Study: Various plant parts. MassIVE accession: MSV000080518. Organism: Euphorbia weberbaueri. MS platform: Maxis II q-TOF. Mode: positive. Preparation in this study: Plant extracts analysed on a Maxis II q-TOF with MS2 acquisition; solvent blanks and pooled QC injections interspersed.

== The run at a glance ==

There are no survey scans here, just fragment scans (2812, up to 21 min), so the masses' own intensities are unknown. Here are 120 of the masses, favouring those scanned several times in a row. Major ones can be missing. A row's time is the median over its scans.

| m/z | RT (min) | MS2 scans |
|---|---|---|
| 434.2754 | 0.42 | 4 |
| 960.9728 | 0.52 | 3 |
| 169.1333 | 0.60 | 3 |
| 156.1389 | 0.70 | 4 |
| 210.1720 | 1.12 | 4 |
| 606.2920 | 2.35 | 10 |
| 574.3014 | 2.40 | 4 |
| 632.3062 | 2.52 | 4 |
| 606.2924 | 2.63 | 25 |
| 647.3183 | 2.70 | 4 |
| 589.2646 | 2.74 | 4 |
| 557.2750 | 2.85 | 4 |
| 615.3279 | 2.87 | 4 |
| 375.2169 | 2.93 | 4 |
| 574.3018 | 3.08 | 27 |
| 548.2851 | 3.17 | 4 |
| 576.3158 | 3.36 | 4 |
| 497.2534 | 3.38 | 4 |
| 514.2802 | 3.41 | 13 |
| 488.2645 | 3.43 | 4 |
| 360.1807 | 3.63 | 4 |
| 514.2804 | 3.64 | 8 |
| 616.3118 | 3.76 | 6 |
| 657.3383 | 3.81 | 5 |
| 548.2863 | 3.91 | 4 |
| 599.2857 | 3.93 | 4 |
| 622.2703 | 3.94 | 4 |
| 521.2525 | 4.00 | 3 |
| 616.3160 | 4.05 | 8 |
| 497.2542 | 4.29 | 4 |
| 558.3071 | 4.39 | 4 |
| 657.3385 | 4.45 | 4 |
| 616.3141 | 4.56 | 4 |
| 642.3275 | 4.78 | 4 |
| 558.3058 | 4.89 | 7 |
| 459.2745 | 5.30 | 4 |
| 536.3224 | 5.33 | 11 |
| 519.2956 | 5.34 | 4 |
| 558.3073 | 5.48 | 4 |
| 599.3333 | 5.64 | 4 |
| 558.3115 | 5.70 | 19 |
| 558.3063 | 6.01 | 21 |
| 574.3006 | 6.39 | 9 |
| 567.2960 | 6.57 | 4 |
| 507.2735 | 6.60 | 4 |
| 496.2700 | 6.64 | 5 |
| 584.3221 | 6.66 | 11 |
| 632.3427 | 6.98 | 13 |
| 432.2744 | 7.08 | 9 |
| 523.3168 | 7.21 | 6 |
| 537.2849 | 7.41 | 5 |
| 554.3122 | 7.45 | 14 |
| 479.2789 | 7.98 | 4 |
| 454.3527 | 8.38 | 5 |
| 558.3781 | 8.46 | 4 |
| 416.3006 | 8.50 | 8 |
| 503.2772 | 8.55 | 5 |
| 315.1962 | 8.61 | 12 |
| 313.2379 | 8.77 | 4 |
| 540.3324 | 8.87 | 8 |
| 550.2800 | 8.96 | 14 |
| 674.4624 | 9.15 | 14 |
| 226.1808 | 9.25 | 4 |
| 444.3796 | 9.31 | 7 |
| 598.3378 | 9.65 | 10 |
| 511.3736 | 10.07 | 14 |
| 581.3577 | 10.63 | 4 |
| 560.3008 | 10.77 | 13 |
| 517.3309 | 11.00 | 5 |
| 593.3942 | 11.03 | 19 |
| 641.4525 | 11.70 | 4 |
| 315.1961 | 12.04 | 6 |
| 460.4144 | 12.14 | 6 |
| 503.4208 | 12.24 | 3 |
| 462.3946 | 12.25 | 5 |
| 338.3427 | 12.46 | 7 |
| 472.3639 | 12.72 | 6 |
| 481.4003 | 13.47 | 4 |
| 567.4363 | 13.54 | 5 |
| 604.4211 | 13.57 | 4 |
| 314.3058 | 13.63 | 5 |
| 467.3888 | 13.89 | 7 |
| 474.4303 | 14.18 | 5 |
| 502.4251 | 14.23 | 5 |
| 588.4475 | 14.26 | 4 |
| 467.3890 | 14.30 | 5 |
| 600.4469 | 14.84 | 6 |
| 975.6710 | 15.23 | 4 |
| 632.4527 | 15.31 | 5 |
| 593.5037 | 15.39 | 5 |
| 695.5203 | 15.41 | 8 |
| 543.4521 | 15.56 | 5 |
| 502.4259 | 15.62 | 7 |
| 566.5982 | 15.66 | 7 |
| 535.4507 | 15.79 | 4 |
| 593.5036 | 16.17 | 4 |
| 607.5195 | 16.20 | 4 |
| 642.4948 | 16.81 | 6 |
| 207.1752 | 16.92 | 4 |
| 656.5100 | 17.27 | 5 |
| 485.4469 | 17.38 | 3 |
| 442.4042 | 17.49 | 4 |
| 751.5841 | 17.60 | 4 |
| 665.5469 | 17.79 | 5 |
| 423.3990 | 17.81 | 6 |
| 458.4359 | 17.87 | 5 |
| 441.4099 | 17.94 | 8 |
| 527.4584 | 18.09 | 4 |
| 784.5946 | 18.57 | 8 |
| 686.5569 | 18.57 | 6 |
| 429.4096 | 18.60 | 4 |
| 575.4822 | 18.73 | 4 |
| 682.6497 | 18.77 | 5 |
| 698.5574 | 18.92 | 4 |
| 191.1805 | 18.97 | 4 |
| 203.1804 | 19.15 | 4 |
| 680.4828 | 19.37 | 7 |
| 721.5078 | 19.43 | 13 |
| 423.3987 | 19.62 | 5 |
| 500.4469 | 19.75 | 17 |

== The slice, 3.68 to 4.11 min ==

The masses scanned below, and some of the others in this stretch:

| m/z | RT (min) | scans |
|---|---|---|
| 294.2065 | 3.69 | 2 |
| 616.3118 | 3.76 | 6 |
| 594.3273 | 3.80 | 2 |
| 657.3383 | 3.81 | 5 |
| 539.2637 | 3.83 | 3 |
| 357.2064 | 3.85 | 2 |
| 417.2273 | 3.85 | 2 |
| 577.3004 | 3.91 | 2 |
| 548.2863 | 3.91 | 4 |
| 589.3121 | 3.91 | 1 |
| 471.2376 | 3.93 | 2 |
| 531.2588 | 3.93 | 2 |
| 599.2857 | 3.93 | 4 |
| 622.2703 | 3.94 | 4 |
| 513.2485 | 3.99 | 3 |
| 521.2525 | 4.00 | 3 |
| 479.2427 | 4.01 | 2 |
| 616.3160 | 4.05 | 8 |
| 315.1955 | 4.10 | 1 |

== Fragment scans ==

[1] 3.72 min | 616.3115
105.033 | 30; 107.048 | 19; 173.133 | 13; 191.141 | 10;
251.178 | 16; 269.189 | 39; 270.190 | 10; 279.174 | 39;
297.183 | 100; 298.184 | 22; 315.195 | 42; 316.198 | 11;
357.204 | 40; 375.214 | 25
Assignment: Likely formula C33H42O10 ([M+NH4]+, ion C33H46NO10+).

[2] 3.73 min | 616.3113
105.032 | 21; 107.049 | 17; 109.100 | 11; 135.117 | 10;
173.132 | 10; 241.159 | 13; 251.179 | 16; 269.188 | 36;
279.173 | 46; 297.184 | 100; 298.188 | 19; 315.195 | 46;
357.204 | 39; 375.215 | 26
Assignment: Fragment formulas: 375.215 C22H31O5+, 357.204 C22H29O4+, 315.195 C20H27O3+, 297.184 C20H25O2+, 279.173 C20H23O+, 269.188 C19H25O+. Likely formula C33H42O10 ([M+NH4]+, ion C33H46NO10+).

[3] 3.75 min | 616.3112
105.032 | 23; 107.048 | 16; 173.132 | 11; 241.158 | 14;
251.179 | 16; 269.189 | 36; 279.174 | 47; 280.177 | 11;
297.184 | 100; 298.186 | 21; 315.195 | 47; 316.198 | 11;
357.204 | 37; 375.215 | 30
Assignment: Likely formula C33H42O10 ([M+NH4]+, ion C33H46NO10+).

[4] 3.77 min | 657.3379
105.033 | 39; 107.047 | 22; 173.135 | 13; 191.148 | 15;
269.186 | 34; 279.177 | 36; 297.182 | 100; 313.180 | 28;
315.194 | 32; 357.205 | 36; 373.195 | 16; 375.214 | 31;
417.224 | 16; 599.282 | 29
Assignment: Tentative composition C35H49N2O10+. Another ion of the same compound would help confirm this.

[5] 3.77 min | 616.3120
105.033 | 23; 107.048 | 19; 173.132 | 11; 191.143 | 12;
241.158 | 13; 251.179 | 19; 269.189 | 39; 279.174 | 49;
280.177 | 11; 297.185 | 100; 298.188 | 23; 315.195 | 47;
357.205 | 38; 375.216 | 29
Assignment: The ion is C31H47NNaO10+. Another ion of the same compound would help confirm this.

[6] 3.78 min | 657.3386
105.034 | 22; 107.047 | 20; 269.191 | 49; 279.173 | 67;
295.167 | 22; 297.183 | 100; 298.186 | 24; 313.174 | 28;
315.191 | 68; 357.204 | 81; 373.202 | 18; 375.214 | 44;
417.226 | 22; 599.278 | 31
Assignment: Tentative composition C35H49N2O10+. Another ion of the same compound would help confirm this.

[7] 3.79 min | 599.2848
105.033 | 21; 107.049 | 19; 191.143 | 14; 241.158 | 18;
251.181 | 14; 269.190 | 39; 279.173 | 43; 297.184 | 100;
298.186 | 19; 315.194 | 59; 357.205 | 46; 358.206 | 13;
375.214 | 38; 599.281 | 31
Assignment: Fragments: 315.194 C20H27O3+, 297.184 C20H25O2+. Likely formula C33H42O10 ([M+H]+, ion C33H43O10+).

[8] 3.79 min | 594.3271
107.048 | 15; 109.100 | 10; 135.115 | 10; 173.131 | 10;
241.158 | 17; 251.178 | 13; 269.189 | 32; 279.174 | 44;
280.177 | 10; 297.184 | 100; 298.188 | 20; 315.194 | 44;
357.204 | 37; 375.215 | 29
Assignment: Likely formula C31H44O10 ([M+NH4]+, ion C31H48NO10+).

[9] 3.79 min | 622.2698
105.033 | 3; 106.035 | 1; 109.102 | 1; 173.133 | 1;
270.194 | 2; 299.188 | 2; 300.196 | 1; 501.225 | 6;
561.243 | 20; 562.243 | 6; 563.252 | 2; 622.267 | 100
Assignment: Losses from the precursor: C2H4O2 to 562.243. Fragments with one fitting formula: 109.102 C8H13+. Formula candidates: C27H44NO15+ 0.27. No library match.

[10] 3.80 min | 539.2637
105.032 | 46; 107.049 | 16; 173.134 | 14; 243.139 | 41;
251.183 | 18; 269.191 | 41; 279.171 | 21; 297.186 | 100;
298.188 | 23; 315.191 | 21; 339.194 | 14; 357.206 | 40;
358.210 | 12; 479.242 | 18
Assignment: The ion is C31H39O8+. Class: Prenol lipids.

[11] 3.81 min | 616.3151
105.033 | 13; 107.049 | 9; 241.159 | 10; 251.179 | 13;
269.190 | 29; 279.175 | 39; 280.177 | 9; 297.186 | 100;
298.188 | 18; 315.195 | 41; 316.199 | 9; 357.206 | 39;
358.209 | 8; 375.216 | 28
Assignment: Likely formula C33H42O10 ([M+NH4]+, ion C33H46NO10+).

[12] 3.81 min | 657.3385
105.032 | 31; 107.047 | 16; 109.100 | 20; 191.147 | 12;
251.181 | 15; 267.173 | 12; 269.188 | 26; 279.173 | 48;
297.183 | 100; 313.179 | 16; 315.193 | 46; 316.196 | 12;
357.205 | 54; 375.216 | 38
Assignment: Tentative composition C35H49N2O10+. Another ion of the same compound would help confirm this.

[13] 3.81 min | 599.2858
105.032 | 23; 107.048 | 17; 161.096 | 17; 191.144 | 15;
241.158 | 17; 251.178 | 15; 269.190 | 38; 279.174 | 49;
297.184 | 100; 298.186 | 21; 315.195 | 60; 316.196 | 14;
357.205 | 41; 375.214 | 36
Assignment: Likely formula C33H42O10 ([M+H]+, ion C33H43O10+).

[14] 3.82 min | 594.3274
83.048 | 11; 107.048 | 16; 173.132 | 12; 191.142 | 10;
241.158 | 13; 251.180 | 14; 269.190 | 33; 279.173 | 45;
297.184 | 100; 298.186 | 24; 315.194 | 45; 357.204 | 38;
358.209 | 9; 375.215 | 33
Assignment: Likely formula C31H44O10 ([M+NH4]+, ion C31H48NO10+).

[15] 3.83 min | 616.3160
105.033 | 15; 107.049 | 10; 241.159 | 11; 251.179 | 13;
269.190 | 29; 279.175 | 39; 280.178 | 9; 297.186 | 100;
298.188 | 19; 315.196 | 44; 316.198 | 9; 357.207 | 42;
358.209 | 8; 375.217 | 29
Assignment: Fragments: 357.207 C22H29O4+, 315.196 C20H27O3+, 297.186 C20H25O2+. Likely formula C33H42O10 ([M+NH4]+, ion C33H46NO10+).

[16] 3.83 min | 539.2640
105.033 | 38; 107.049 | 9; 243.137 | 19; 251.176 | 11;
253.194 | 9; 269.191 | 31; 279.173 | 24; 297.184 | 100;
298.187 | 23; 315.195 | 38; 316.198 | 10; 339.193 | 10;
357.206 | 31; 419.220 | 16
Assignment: The ion is C31H39O8+. Class: Prenol lipids.

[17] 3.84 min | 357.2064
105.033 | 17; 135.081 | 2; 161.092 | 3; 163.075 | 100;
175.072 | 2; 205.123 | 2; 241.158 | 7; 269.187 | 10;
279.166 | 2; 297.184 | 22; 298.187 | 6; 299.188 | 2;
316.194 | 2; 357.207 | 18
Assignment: Losses from the precursor: C2H4O2 to 297.184. Fragment formulas: 297.184 C20H25O2+, 163.075 C10H11O2+, 105.033 C7H5O+. Tentative composition C22H29O4+.

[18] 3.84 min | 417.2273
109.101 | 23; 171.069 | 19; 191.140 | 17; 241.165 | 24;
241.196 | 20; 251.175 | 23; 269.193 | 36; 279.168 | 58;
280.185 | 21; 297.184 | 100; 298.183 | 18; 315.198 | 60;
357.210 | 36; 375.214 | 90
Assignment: Losses from the precursor: C2H2O to 375.214, C6H8O6 to 241.196. Tentative composition C24H33O6+. A better scan would help confirm this.

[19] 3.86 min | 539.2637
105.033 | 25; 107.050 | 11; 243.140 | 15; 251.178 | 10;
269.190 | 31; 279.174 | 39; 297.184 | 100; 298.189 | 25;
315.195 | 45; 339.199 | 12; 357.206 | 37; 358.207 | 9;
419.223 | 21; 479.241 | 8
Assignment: The ion is C31H39O8+. Class: Prenol lipids.

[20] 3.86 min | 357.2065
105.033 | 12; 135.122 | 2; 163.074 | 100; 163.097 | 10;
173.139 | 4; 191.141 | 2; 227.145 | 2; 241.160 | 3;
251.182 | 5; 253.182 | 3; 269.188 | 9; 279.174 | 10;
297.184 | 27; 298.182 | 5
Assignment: Losses from the precursor: C2H4O2 to 297.184. Assigned ions: 297.184 C20H25O2+, 279.174 C20H23O+, 163.074 C10H11O2+, 105.033 C7H5O+. Tentative composition C22H29O4+.

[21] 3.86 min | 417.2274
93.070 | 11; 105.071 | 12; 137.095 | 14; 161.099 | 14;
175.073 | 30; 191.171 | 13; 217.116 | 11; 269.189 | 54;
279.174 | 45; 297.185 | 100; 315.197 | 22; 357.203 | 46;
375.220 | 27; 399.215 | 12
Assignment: Fragment formulas: 357.203 C22H29O4+, 297.185 C20H25O2+, 279.174 C20H23O+, 269.189 C19H25O+. The ion is C24H33O6+.

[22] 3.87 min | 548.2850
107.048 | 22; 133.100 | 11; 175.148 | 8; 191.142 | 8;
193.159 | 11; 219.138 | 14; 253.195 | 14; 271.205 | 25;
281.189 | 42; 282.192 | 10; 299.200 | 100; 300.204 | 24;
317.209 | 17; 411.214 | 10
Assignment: Likely formula C29H38O9 ([M+NH4]+, ion C29H42NO9+). Class: Prenol lipids.

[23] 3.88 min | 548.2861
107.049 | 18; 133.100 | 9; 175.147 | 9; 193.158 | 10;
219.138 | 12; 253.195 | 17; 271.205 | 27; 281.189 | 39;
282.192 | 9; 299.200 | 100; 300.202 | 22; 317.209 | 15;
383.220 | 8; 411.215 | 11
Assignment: Likely formula C29H38O9 ([M+NH4]+, ion C29H42NO9+). Class: Prenol lipids.

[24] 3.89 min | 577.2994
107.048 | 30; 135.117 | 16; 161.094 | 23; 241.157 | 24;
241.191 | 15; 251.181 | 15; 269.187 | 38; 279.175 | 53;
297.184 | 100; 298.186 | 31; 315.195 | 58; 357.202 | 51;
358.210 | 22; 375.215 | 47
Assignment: Fragment formulas: 375.215 C22H31O5+, 357.202 C22H29O4+, 315.195 C20H27O3+, 297.184 C20H25O2+, 279.175 C20H23O+, 269.187 C19H25O+. The ion is C31H45O10+.

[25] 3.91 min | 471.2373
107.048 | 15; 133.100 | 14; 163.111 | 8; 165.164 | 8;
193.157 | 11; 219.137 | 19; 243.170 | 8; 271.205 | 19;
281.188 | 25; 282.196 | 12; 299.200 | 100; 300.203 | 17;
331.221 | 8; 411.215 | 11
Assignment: Losses from the precursor: C2H4O2 to 411.215. Peaks explained: 299.200 C20H27O2+, 281.188 C20H25O+, 271.205 C19H27O+, 219.137 C14H19O2+. Tentative composition C27H35O7+.

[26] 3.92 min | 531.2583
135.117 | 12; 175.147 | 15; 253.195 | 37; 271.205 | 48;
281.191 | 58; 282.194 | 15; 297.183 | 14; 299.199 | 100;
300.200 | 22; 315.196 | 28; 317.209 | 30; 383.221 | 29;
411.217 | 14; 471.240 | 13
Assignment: Appears at about the same time as scan 22, and together they fit one molecule, C29H38O9, as [M+NH4]+ there and [M+H]+ here. That would make the ion C29H39O9+.

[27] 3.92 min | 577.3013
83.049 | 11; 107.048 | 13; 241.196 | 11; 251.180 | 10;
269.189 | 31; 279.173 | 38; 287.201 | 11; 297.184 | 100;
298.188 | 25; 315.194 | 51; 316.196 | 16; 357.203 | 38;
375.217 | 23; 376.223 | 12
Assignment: Fragment formulas: 375.217 C22H31O5+, 357.203 C22H29O4+, 315.194 C20H27O3+, 297.184 C20H25O2+, 279.173 C20H23O+, 269.189 C19H25O+. The ion is C31H45O10+.

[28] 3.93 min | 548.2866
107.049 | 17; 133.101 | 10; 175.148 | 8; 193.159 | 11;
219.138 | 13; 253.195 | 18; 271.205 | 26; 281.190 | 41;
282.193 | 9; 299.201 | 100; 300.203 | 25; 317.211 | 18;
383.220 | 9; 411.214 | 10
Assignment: Likely formula C29H38O9 ([M+NH4]+, ion C29H42NO9+). Class: Prenol lipids.

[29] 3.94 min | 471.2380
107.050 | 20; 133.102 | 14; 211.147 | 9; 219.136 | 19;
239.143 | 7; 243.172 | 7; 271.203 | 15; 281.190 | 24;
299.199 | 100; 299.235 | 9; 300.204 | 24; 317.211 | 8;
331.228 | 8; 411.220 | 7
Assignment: Fragments: 299.199 C20H27O2+, 281.190 C20H25O+, 271.203 C19H27O+, 219.136 C14H19O2+, 133.102 C10H13+, 107.050 C7H7O+. Tentative composition C27H35O7+.

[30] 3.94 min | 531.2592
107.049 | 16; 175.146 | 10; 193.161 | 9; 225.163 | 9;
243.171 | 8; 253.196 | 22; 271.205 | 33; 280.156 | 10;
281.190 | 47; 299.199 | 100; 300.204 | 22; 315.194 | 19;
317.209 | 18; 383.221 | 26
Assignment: Appears at about the same time as scan 22, and together they fit one molecule, C29H38O9, as [M+NH4]+ there and [M+H]+ here. That would make the ion C29H39O9+.

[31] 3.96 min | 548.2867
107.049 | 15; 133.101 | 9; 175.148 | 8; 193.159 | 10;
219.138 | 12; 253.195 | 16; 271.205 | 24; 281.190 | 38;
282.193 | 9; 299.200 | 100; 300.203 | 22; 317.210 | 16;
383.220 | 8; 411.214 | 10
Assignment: Fragments: 299.200 C20H27O2+, 281.190 C20H25O+. Likely formula C29H38O9 ([M+NH4]+, ion C29H42NO9+). Class: Prenol lipids.

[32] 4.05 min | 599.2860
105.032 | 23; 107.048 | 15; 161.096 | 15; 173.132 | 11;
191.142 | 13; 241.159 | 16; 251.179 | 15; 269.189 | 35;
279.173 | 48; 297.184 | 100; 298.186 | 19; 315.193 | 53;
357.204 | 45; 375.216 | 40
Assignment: Peaks explained: 315.193 C20H27O3+, 297.184 C20H25O2+. Likely formula C33H42O10 ([M+H]+, ion C33H43O10+).

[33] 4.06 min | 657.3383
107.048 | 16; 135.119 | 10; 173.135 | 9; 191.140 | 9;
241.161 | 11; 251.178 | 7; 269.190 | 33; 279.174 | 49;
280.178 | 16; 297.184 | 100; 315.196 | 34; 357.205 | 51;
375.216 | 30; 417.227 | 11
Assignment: Tentative composition C35H49N2O10+. Another ion of the same compound would help confirm this.

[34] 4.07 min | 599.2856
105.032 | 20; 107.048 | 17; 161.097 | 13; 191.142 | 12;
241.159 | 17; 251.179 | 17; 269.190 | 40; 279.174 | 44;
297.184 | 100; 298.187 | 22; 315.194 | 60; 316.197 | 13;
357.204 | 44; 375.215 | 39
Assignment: Fragments: 357.204 C22H29O4+, 315.194 C20H27O3+, 297.184 C20H25O2+, 279.174 C20H23O+. Likely formula C33H42O10 ([M+H]+, ion C33H43O10+).

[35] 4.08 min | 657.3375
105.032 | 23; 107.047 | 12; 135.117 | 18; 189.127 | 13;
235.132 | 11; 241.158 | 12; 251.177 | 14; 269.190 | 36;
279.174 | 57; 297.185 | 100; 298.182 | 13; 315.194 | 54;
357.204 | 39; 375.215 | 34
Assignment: Tentative composition C35H49N2O10+. Another ion of the same compound would help confirm this.

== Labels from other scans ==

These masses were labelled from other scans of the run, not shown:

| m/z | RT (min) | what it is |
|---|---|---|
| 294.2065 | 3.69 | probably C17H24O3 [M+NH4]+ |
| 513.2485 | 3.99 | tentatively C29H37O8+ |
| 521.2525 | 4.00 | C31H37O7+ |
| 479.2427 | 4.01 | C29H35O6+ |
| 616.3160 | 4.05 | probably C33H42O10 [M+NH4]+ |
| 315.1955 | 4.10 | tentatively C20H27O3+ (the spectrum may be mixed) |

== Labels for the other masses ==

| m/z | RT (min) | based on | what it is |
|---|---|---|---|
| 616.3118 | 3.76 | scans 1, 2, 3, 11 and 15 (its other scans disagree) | probably C33H42O10 [M+NH4]+ |
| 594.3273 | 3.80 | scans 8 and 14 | probably C31H44O10 [M+NH4]+ |
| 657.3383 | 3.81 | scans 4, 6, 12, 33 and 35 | tentatively C35H49N2O10+ |
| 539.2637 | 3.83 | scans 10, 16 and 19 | C31H39O8+ |
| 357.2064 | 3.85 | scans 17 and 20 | tentatively C22H29O4+ |
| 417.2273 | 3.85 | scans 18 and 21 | tentatively C24H33O6+ |
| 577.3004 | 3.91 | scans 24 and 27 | C31H45O10+ |
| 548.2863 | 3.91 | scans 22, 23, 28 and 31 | probably C29H38O9 [M+NH4]+ |
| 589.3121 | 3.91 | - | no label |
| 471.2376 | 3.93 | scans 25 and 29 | tentatively C27H35O7+ |
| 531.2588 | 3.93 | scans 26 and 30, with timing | probably [M+H]+ of the molecule that gives 548.2863 (C29H38O9) |
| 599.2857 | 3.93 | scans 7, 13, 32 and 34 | probably C33H42O10 [M+H]+ |
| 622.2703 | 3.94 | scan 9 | no label |

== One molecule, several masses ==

- At 3.91 min, 2 masses probably come from one molecule, C29H38O9: 548.2863 [M+NH4]+ and 531.2588 [M+H]+.